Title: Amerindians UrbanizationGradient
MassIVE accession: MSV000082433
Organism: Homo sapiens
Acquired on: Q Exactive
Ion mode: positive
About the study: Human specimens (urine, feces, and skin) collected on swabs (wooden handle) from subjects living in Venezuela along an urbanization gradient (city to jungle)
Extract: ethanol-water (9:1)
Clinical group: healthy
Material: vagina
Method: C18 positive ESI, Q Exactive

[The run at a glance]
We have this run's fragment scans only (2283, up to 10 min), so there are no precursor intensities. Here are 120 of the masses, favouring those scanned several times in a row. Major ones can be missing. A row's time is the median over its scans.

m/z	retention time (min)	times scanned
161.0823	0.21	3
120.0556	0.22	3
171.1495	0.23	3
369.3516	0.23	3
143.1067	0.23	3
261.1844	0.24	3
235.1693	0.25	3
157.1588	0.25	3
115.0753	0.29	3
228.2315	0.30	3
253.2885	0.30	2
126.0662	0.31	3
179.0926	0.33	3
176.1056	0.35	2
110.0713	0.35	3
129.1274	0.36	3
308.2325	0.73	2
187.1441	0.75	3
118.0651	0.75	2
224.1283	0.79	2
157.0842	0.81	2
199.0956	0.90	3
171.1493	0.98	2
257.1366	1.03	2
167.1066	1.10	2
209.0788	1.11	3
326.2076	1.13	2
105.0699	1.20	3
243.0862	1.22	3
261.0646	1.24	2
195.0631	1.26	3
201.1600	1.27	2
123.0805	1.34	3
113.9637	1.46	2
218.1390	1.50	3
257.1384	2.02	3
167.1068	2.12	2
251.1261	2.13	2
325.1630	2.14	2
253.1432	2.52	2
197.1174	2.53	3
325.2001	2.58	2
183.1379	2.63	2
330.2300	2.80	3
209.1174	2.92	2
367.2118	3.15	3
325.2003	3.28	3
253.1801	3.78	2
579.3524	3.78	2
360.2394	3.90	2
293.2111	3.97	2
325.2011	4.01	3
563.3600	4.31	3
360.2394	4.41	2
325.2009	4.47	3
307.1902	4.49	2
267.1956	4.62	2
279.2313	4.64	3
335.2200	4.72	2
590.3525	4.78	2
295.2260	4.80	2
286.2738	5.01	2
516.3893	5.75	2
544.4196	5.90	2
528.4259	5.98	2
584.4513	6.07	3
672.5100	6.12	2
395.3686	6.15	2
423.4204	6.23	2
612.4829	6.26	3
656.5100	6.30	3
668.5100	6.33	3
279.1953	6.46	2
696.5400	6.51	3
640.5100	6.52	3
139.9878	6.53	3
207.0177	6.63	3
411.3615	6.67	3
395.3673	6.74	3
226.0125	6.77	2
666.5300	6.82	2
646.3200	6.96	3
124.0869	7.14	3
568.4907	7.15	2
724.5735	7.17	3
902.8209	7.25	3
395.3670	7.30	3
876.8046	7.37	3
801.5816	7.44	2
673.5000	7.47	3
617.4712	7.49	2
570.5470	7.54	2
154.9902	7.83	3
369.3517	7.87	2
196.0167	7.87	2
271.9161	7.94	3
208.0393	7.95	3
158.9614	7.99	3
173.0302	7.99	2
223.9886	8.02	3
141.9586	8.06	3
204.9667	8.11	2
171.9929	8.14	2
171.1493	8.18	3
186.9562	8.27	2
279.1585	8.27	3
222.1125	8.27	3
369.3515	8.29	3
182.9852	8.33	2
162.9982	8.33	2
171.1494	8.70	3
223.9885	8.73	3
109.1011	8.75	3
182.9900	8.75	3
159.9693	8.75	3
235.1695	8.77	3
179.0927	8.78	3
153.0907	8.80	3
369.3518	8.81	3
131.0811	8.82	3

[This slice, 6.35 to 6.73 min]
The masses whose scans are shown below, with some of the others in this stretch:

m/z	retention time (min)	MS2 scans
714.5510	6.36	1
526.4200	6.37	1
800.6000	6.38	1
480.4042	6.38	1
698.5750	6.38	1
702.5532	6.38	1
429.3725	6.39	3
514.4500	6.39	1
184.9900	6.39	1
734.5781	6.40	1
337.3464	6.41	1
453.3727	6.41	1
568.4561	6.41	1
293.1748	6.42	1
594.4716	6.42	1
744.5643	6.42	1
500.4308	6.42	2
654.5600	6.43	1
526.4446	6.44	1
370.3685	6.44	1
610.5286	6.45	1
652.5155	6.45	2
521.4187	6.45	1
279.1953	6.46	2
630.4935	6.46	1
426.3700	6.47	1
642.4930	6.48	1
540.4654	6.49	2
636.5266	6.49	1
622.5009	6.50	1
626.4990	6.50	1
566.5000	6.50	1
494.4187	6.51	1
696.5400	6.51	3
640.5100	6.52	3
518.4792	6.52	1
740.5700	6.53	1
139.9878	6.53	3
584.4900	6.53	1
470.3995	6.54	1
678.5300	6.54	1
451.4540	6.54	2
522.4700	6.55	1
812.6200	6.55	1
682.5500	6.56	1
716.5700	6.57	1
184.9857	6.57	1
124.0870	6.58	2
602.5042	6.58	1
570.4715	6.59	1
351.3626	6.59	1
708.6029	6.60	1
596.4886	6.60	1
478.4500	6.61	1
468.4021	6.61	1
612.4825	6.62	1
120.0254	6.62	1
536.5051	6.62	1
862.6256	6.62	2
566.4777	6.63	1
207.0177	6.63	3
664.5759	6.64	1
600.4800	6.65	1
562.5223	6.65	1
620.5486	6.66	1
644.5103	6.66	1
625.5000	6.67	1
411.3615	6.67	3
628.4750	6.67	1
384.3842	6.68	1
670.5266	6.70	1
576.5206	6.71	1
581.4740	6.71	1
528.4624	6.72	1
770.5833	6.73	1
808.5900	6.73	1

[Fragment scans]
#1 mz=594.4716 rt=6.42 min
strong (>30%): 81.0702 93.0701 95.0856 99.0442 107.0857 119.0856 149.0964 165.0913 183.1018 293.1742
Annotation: Ion C35H64NO6+, likely [M+NH4]+ of C35H60O6; structure open. This scan alone may not settle the call. Confidence 0.79.
Peak assignments: 81.0702 C6H9+ | 93.0701 C7H9+ | 95.0856 C7H11+ | 99.0442 C5H7O2+ | 107.0857 C8H11+ | 119.0856 C9H11+ | 149.0964 C10H13O+ | 165.0913 C10H13O2+ | 183.1018 C10H15O3+ | 293.1742 C17H25O4+

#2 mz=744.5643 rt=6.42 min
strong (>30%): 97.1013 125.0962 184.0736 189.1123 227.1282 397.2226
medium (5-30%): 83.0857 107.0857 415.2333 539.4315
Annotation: Fragments with one fitting formula: 107.0857 C8H11+, 97.1013 C7H13+, 83.0857 C6H11+. No confident formula. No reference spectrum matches.

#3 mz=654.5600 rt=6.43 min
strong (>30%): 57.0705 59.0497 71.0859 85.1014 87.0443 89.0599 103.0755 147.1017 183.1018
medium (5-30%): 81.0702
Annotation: Fragments with one fitting formula: 147.1017 C7H15O3+, 103.0755 C5H11O2+, 89.0599 C4H9O2+, 87.0443 C4H7O2+, 85.1014 C6H13+, 81.0702 C6H9+, 71.0859 C5H11+, 59.0497 C3H7O+, 57.0705 C4H9+. Commonly read as 89.0599 (polyethylene glycol unit), though other structures fit. No confident formula. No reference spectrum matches.

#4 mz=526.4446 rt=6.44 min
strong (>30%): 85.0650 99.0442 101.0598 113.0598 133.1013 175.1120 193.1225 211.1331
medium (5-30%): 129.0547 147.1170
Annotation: Formula candidates: C31H60NO5+, score 0.53. If C31H60NO5+: assigned ions: 211.1331 C12H19O3+, 193.1225 C12H17O2+, 175.1120 C12H15O+, 147.1170 C11H15+, 129.0547 C6H9O3+, 113.0598 C6H9O2+, 101.0598 C5H9O2+, 99.0442 C5H7O2+, 85.0650 C5H9O+. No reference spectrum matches.

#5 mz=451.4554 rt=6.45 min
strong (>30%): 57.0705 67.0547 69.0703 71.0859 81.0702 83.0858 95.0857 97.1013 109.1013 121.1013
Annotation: Fragments with one fitting formula: 109.1013 C8H13+, 97.1013 C7H13+, 95.0857 C7H11+, 83.0858 C6H11+, 81.0702 C6H9+, 71.0859 C5H11+, 69.0703 C5H9+, 67.0547 C5H7+, 57.0705 C4H9+. No confident formula. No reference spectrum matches.

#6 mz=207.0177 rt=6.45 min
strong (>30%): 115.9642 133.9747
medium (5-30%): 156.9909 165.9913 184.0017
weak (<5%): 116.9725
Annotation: Likely inorganic or metal-containing ion. This scan alone may not settle the call. Confidence 0.78.

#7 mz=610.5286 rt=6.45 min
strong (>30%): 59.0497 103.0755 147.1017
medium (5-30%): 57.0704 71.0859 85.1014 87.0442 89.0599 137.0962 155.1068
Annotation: Ion C33H72NO8+, likely [M+NH4]+ of C33H68O8; structure open. This scan alone may not settle the call. Confidence 0.74.
Candidates for C33H68O8 [M+NH4]+, with the chance of each: CCCCCCCCCCCCCCCOCC(C)OCC(C)OCC(C)OCC(C)OCCOCCOCCO: 0.14 | CCCCCCCCCCCCCCOCC(C)OCC(C)OCC(C)OCC(C)OCC(C)OCCOCCO: 0.08 | other: 0.78
Peak assignments: 57.0704 C4H9+ | 59.0497 C3H7O+ | 71.0859 C5H11+ | 85.1014 C6H13+ | 87.0442 C4H7O2+ | 103.0755 C5H11O2+ | 137.0962 C9H13O+ | 147.1017 C7H15O3+ | 155.1068 C9H15O2+

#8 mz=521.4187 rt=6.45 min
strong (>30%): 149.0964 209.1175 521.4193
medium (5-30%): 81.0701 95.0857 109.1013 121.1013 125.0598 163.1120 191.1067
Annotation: Ion formula probably C32H57O5+. Another ion of the same compound would help confirm this. Confidence 0.55.
Peak assignments: 81.0701 C6H9+ | 95.0857 C7H11+ | 109.1013 C8H13+ | 125.0598 C7H9O2+ | 149.0964 C10H13O+ | 163.1120 C11H15O+ | 191.1067 C12H15O2+ | 209.1175 C12H17O3+ | 521.4193 precursor

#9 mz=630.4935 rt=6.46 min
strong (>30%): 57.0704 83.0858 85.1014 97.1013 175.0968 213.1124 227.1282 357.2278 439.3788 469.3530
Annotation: Formula candidates: C35H68NO8+, score 0.82. If C35H68NO8+: assigned ions: 469.3530 C27H49O6+, 439.3788 C27H51O4+, 357.2278 C19H33O6+, 227.1282 C12H19O4+, 213.1124 C11H17O4+, 175.0968 C8H15O4+, 97.1013 C7H13+, 85.1014 C6H13+, 83.0858 C6H11+, 57.0704 C4H9+. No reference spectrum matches.

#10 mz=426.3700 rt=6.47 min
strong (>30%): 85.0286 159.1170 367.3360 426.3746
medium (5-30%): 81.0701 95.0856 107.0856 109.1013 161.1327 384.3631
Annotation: Ion formula probably C29H48NO+. Confidence 0.76. Likely class: Steroids and steroid derivatives.
Candidates, with the chance of each: CC(=O)NC1CCC2(C)C(=CC=C3C2CCC2(C)C3CCC2C(C)CCCC(C)C)C1 as [M+H]+: 0.07 | CC(=O)NC1CC2C3CCC(C(C)CCCC(C)C)C3(C)CCC2C2(C)CCC(O)CC12O as [M+H-2H2O]+: 0.04 | other: 0.89
Peak assignments: 81.0701 C6H9+ | 95.0856 C7H11+ | 107.0856 C8H11+ | 109.1013 C8H13+ | 159.1170 C12H15+ | 161.1327 C12H17+ | 367.3360 C27H43+ (loss of C2H5NO) | 384.3631 C27H46N+ (loss of C2H2O) | 426.3746 precursor

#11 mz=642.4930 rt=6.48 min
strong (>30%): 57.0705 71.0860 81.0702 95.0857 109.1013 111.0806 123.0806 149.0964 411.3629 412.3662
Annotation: Ion formula probably C34H69NNaO8+. Another ion of the same compound would help confirm this. Confidence 0.62.
Peak assignments: 57.0705 C4H9+ | 71.0860 C5H11+ | 81.0702 C6H9+ | 95.0857 C7H11+ | 109.1013 C8H13+ | 111.0806 C7H11O+ | 149.0964 C10H13O+

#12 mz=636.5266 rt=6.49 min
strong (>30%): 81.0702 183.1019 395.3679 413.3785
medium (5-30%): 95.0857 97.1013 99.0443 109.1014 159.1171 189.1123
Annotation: Fragments with one fitting formula: 159.1171 C12H15+, 109.1014 C8H13+, 99.0443 C5H7O2+, 97.1013 C7H13+, 95.0857 C7H11+, 81.0702 C6H9+. No confident formula. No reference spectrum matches.

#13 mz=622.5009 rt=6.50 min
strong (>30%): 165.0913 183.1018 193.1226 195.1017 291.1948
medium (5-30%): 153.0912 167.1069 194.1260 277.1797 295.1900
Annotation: Formula candidates: C37H68NO6+, score 0.18. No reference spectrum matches.

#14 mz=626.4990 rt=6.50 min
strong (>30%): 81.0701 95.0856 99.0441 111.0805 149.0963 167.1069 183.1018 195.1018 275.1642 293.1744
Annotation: Ion formula probably C36H68NO7+. Confidence 0.67.
Peak assignments: 81.0701 C6H9+ | 95.0856 C7H11+ | 99.0441 C5H7O2+ | 111.0805 C7H11O+ | 149.0963 C10H13O+ | 167.1069 C10H15O2+ | 183.1018 C10H15O3+ | 195.1018 C11H15O3+ | 275.1642 C17H23O3+ | 293.1744 C17H25O4+

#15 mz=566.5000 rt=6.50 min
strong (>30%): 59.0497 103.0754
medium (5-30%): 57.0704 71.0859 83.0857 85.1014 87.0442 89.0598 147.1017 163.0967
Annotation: Ion formula probably C31H68NO7+. Confidence 0.57.
Candidates for C31H64O7 [M+NH4]+, with the chance of each: CCCCCCCCCCCCCCCCCCOCCOCCOCCOCCOCCOCCOC: 0.28 | other: 0.72
Peak assignments: 57.0704 C4H9+ | 59.0497 C3H7O+ | 71.0859 C5H11+ | 83.0857 C6H11+ | 85.1014 C6H13+ | 87.0442 C4H7O2+ | 103.0754 C5H11O2+ | 147.1017 C7H15O3+ | 163.0967 C7H15O4+

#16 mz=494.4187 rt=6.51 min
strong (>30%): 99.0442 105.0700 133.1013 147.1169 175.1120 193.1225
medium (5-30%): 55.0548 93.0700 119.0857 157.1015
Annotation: Ion C30H56NO4+, likely [M+NH4]+ of C30H52O4; structure open. Confidence 0.80.
Peak assignments: 55.0548 C4H7+ | 93.0700 C7H9+ | 99.0442 C5H7O2+ | 105.0700 C8H9+ | 119.0857 C9H11+ | 147.1169 C11H15+ | 157.1015 C12H13+ | 175.1120 C12H15O+ | 193.1225 C12H17O2+

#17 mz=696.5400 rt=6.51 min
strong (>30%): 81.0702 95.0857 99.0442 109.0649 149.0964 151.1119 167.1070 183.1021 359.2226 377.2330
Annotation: Ion formula probably C40H74NO8+. Another ion of the same compound would help confirm this. Confidence 0.64.
Peak assignments: 81.0702 C6H9+ | 95.0857 C7H11+ | 99.0442 C5H7O2+ | 109.0649 C7H9O+ | 149.0964 C10H13O+ | 151.1119 C10H15O+ | 167.1070 C10H15O2+ | 183.1021 C10H15O3+ | 359.2226 C22H31O4+ | 377.2330 C22H33O5+

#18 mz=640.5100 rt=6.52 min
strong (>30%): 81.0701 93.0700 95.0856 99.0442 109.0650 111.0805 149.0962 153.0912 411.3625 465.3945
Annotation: Fragments with one fitting formula: 149.0962 C10H13O+, 111.0805 C7H11O+, 109.0650 C7H9O+, 99.0442 C5H7O2+, 95.0856 C7H11+, 93.0700 C7H9+, 81.0701 C6H9+. No confident formula. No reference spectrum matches.

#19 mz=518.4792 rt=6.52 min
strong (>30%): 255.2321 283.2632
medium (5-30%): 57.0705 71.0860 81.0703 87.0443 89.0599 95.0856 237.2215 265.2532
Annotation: Ion formula probably C30H64NO5+. Confidence 0.59.
Peak assignments: 57.0705 C4H9+ | 71.0860 C5H11+ | 81.0703 C6H9+ | 87.0443 C4H7O2+ | 95.0856 C7H11+ | 237.2215 C16H29O+ | 255.2321 C16H31O2+ | 265.2532 C18H33O+ | 283.2632 C18H35O2+

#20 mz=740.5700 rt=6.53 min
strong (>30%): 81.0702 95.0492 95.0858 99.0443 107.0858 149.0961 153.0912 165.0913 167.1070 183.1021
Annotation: Tentatively the lipid HexCer 36:3;O3 (C42H77NO9, [M+H]+). This scan alone may not settle the call. Confidence 0.54.
Peak assignments: 81.0702 C6H9+ | 95.0492 C6H7O+ | 95.0858 C7H11+ | 99.0443 C5H7O2+ | 107.0858 C8H11+ | 149.0961 C10H13O+ | 153.0912 C9H13O2+ | 165.0913 C10H13O2+ | 167.1070 C10H15O2+ | 183.1021 C10H15O3+

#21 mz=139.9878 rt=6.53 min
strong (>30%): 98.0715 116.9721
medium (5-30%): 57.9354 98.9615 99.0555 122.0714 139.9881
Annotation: No confident formula. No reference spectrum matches.

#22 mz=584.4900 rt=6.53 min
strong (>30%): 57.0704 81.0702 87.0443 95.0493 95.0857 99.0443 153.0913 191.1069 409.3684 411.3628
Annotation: Ion formula probably C34H66NO6+. Confidence 0.51.
Peak assignments: 57.0704 C4H9+ | 81.0702 C6H9+ | 87.0443 C4H7O2+ | 95.0493 C6H7O+ | 95.0857 C7H11+ | 99.0443 C5H7O2+ | 153.0913 C9H13O2+ | 191.1069 C12H15O2+ | 409.3684 C26H49O3+ (loss of C8H17NO3)

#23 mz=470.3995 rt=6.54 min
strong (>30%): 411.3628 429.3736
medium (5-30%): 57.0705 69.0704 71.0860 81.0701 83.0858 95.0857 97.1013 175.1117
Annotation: Ion formula probably C31H52NO2+. Another ion of the same compound would help confirm this. Confidence 0.74.
Peak assignments: 57.0705 C4H9+ | 69.0704 C5H9+ | 71.0860 C5H11+ | 81.0701 C6H9+ | 83.0858 C6H11+ | 95.0857 C7H11+ | 97.1013 C7H13+ | 175.1117 C12H15O+ | 411.3628 C29H47O+ (loss of C2H5NO) | 429.3736 C29H49O2+ (loss of C2H3N)

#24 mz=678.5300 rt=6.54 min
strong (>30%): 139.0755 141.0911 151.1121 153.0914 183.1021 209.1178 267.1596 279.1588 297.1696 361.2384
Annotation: Ion C40H72NO7+, likely [M+NH4]+ of C40H68O7; structure open. Confidence 0.72.
Peak assignments: 139.0755 C8H11O2+ | 141.0911 C8H13O2+ | 151.1121 C10H15O+ | 153.0914 C9H13O2+ | 183.1021 C10H15O3+ | 209.1178 C12H17O3+ | 267.1596 C15H23O4+ | 279.1588 C16H23O4+ | 297.1696 C16H25O5+ | 361.2384 C22H33O4+

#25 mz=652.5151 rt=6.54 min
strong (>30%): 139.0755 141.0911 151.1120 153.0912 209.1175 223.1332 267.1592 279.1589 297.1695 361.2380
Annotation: Ion C38H70NO7+, likely [M+NH4]+ of C38H66O7; structure open. Confidence 0.72.
Peak assignments: 139.0755 C8H11O2+ | 141.0911 C8H13O2+ | 151.1120 C10H15O+ | 153.0912 C9H13O2+ | 209.1175 C12H17O3+ | 223.1332 C13H19O3+ | 267.1592 C15H23O4+ | 279.1589 C16H23O4+ | 297.1695 C16H25O5+

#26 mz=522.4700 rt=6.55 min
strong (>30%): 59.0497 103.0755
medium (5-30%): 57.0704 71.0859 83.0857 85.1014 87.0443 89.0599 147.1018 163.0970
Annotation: Fragments with one fitting formula: 147.1018 C7H15O3+, 103.0755 C5H11O2+, 89.0599 C4H9O2+, 87.0443 C4H7O2+, 85.1014 C6H13+, 83.0857 C6H11+, 71.0859 C5H11+, 59.0497 C3H7O+, 57.0704 C4H9+. Commonly read as 89.0599 (polyethylene glycol unit), though other structures fit. No confident formula. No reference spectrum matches.

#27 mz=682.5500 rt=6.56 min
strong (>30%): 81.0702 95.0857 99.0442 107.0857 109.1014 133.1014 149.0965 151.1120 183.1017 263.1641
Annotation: Fragments with one fitting formula: 151.1120 C10H15O+, 149.0965 C10H13O+, 109.1014 C8H13+, 107.0857 C8H11+, 99.0442 C5H7O2+, 95.0857 C7H11+, 81.0702 C6H9+. No confident formula. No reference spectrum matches.

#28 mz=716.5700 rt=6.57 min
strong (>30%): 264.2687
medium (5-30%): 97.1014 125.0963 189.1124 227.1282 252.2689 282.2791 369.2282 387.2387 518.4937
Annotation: Probably HexCer 34:1;O3, C40H77NO9, as [M+H]+. Confidence 0.70.
Peak assignments: 97.1014 C7H13+ | 189.1124 C9H17O4+ | 227.1282 C12H19O4+ | 252.2689 C17H34N+ | 264.2687 C18H34N+ | 282.2791 C18H36NO+ | 369.2282 C20H33O6+ | 387.2387 C20H35O7+ | 518.4937 C34H64NO2+ (loss of C6H14O7)

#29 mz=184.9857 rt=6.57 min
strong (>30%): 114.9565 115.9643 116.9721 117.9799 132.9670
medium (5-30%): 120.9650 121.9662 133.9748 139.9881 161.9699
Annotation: Likely inorganic or metal-containing ion. Confidence 0.80.

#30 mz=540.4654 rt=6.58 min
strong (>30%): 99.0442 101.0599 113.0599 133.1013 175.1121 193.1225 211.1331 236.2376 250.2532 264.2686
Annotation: Ion formula probably C32H62NO5+. Confidence 0.58.
Peak assignments: 99.0442 C5H7O2+ | 101.0599 C5H9O2+ | 113.0599 C6H9O2+ | 175.1121 C12H15O+ | 193.1225 C12H17O2+ | 211.1331 C12H19O3+ | 236.2376 C16H30N+ | 250.2532 C17H32N+ | 264.2686 C18H34N+

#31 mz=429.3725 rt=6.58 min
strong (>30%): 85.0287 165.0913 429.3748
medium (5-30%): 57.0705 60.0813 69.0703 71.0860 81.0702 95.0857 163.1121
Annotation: Composition C29H49O2+; not identified further. This scan alone may not settle the call. Confidence 0.96.
Peak assignments: 57.0705 C4H9+ | 69.0703 C5H9+ | 71.0860 C5H11+ | 81.0702 C6H9+ | 85.0287 C4H5O2+ | 95.0857 C7H11+ | 163.1121 C11H15O+ | 165.0913 C10H13O2+ | 429.3748 precursor

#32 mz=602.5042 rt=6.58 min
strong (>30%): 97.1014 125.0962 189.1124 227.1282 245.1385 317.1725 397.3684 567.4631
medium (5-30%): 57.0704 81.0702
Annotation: Fragments with one fitting formula: 97.1014 C7H13+, 81.0702 C6H9+, 57.0704 C4H9+. No confident formula. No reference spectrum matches.

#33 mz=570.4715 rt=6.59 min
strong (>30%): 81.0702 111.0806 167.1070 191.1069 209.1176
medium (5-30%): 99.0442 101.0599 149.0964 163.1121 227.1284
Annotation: Ion formula probably C33H64NO6+. Another ion of the same compound would help confirm this. Confidence 0.59.
Peak assignments: 81.0702 C6H9+ | 99.0442 C5H7O2+ | 101.0599 C5H9O2+ | 111.0806 C7H11O+ | 149.0964 C10H13O+ | 163.1121 C11H15O+ | 167.1070 C10H15O2+ | 191.1069 C12H15O2+ | 209.1176 C12H17O3+ | 227.1284 C12H19O4+

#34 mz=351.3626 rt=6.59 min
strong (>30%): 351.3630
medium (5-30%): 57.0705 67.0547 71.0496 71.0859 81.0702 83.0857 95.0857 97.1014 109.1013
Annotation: Ion formula probably C24H47O+. Confidence 0.66.
Peak assignments: 57.0705 C4H9+ | 67.0547 C5H7+ | 71.0496 C4H7O+ | 71.0859 C5H11+ | 81.0702 C6H9+ | 83.0857 C6H11+ | 95.0857 C7H11+ | 97.1014 C7H13+ | 109.1013 C8H13+ | 351.3630 precursor

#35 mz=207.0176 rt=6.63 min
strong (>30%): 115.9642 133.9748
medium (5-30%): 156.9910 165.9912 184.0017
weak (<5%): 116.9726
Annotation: Likely inorganic or metal-containing ion. Confidence 0.80.

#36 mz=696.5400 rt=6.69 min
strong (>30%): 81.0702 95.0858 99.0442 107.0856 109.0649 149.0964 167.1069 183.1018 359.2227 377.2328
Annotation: Formula candidates: C40H74NO8+, score 0.85. If right, neutral C40H73NO8, [M+H]+. If C40H74NO8+: assigned ions: 377.2328 C22H33O5+, 359.2227 C22H31O4+, 183.1018 C10H15O3+, 167.1069 C10H15O2+, 149.0964 C10H13O+, 109.0649 C7H9O+, 107.0856 C8H11+, 99.0442 C5H7O2+, 95.0858 C7H11+, 81.0702 C6H9+. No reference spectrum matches.

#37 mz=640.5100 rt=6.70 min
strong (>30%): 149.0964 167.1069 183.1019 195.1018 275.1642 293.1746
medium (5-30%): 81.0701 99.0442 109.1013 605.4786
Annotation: Ion formula probably C37H70NO7+. Confidence 0.71.
Peak assignments: 81.0701 C6H9+ | 99.0442 C5H7O2+ | 109.1013 C8H13+ | 149.0964 C10H13O+ | 167.1069 C10H15O2+ | 183.1019 C10H15O3+ | 195.1018 C11H15O3+ | 275.1642 C17H23O3+ | 293.1746 C17H25O4+ | 605.4786 C37H65O6+ (loss of H2O + NH3)

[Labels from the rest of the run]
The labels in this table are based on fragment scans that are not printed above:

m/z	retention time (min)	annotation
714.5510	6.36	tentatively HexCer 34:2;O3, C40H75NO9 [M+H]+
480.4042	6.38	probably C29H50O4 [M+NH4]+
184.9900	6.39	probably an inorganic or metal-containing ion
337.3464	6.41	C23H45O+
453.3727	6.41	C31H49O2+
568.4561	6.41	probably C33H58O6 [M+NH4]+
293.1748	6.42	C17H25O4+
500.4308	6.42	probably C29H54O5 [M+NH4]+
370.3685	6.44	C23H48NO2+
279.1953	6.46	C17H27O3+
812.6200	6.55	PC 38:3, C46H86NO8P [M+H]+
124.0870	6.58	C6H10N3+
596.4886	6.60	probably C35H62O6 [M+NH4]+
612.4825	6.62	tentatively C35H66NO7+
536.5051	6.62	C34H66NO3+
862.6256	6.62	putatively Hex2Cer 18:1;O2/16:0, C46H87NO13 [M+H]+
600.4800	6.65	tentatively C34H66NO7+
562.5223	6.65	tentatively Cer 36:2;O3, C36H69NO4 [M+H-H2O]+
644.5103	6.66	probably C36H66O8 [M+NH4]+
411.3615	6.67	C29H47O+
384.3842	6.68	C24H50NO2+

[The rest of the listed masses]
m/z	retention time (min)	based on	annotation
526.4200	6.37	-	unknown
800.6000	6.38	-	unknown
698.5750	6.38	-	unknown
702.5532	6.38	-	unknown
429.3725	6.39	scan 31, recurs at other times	probably C29H49O2+ (perhaps background, or a peak's tail)
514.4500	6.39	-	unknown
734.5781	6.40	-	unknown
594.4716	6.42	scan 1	probably C35H60O6 [M+NH4]+
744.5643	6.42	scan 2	unknown
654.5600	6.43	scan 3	unknown
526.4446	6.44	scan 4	unknown
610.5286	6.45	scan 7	probably C33H68O8 [M+NH4]+
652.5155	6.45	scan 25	probably C38H66O7 [M+NH4]+
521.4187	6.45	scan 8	tentatively C32H57O5+
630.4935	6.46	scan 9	unknown
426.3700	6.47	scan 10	tentatively C29H48NO+
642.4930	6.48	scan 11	tentatively C34H69NNaO8+
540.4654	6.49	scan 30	tentatively C32H62NO5+
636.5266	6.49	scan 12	unknown
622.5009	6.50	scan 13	unknown
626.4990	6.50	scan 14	tentatively C36H68NO7+
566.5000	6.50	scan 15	tentatively C31H68NO7+
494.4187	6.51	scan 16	probably C30H52O4 [M+NH4]+
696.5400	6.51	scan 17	tentatively C40H74NO8+
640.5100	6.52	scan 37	tentatively C37H70NO7+
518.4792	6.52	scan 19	tentatively C30H64NO5+
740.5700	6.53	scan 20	tentatively HexCer 36:3;O3, C42H77NO9 [M+H]+
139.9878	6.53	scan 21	unknown
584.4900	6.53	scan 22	tentatively C34H66NO6+
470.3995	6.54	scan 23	tentatively C31H52NO2+
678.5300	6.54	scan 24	probably C40H68O7 [M+NH4]+
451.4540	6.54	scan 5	unknown
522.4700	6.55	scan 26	unknown
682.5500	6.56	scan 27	unknown
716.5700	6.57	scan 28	likely HexCer 34:1;O3, C40H77NO9 [M+H]+
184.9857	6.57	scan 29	probably an inorganic or metal-containing ion
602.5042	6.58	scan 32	unknown
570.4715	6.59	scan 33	tentatively C33H64NO6+
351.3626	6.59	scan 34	tentatively C24H47O+
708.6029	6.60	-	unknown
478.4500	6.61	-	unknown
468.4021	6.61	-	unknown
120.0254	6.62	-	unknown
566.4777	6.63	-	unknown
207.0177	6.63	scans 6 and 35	probably an inorganic or metal-containing ion
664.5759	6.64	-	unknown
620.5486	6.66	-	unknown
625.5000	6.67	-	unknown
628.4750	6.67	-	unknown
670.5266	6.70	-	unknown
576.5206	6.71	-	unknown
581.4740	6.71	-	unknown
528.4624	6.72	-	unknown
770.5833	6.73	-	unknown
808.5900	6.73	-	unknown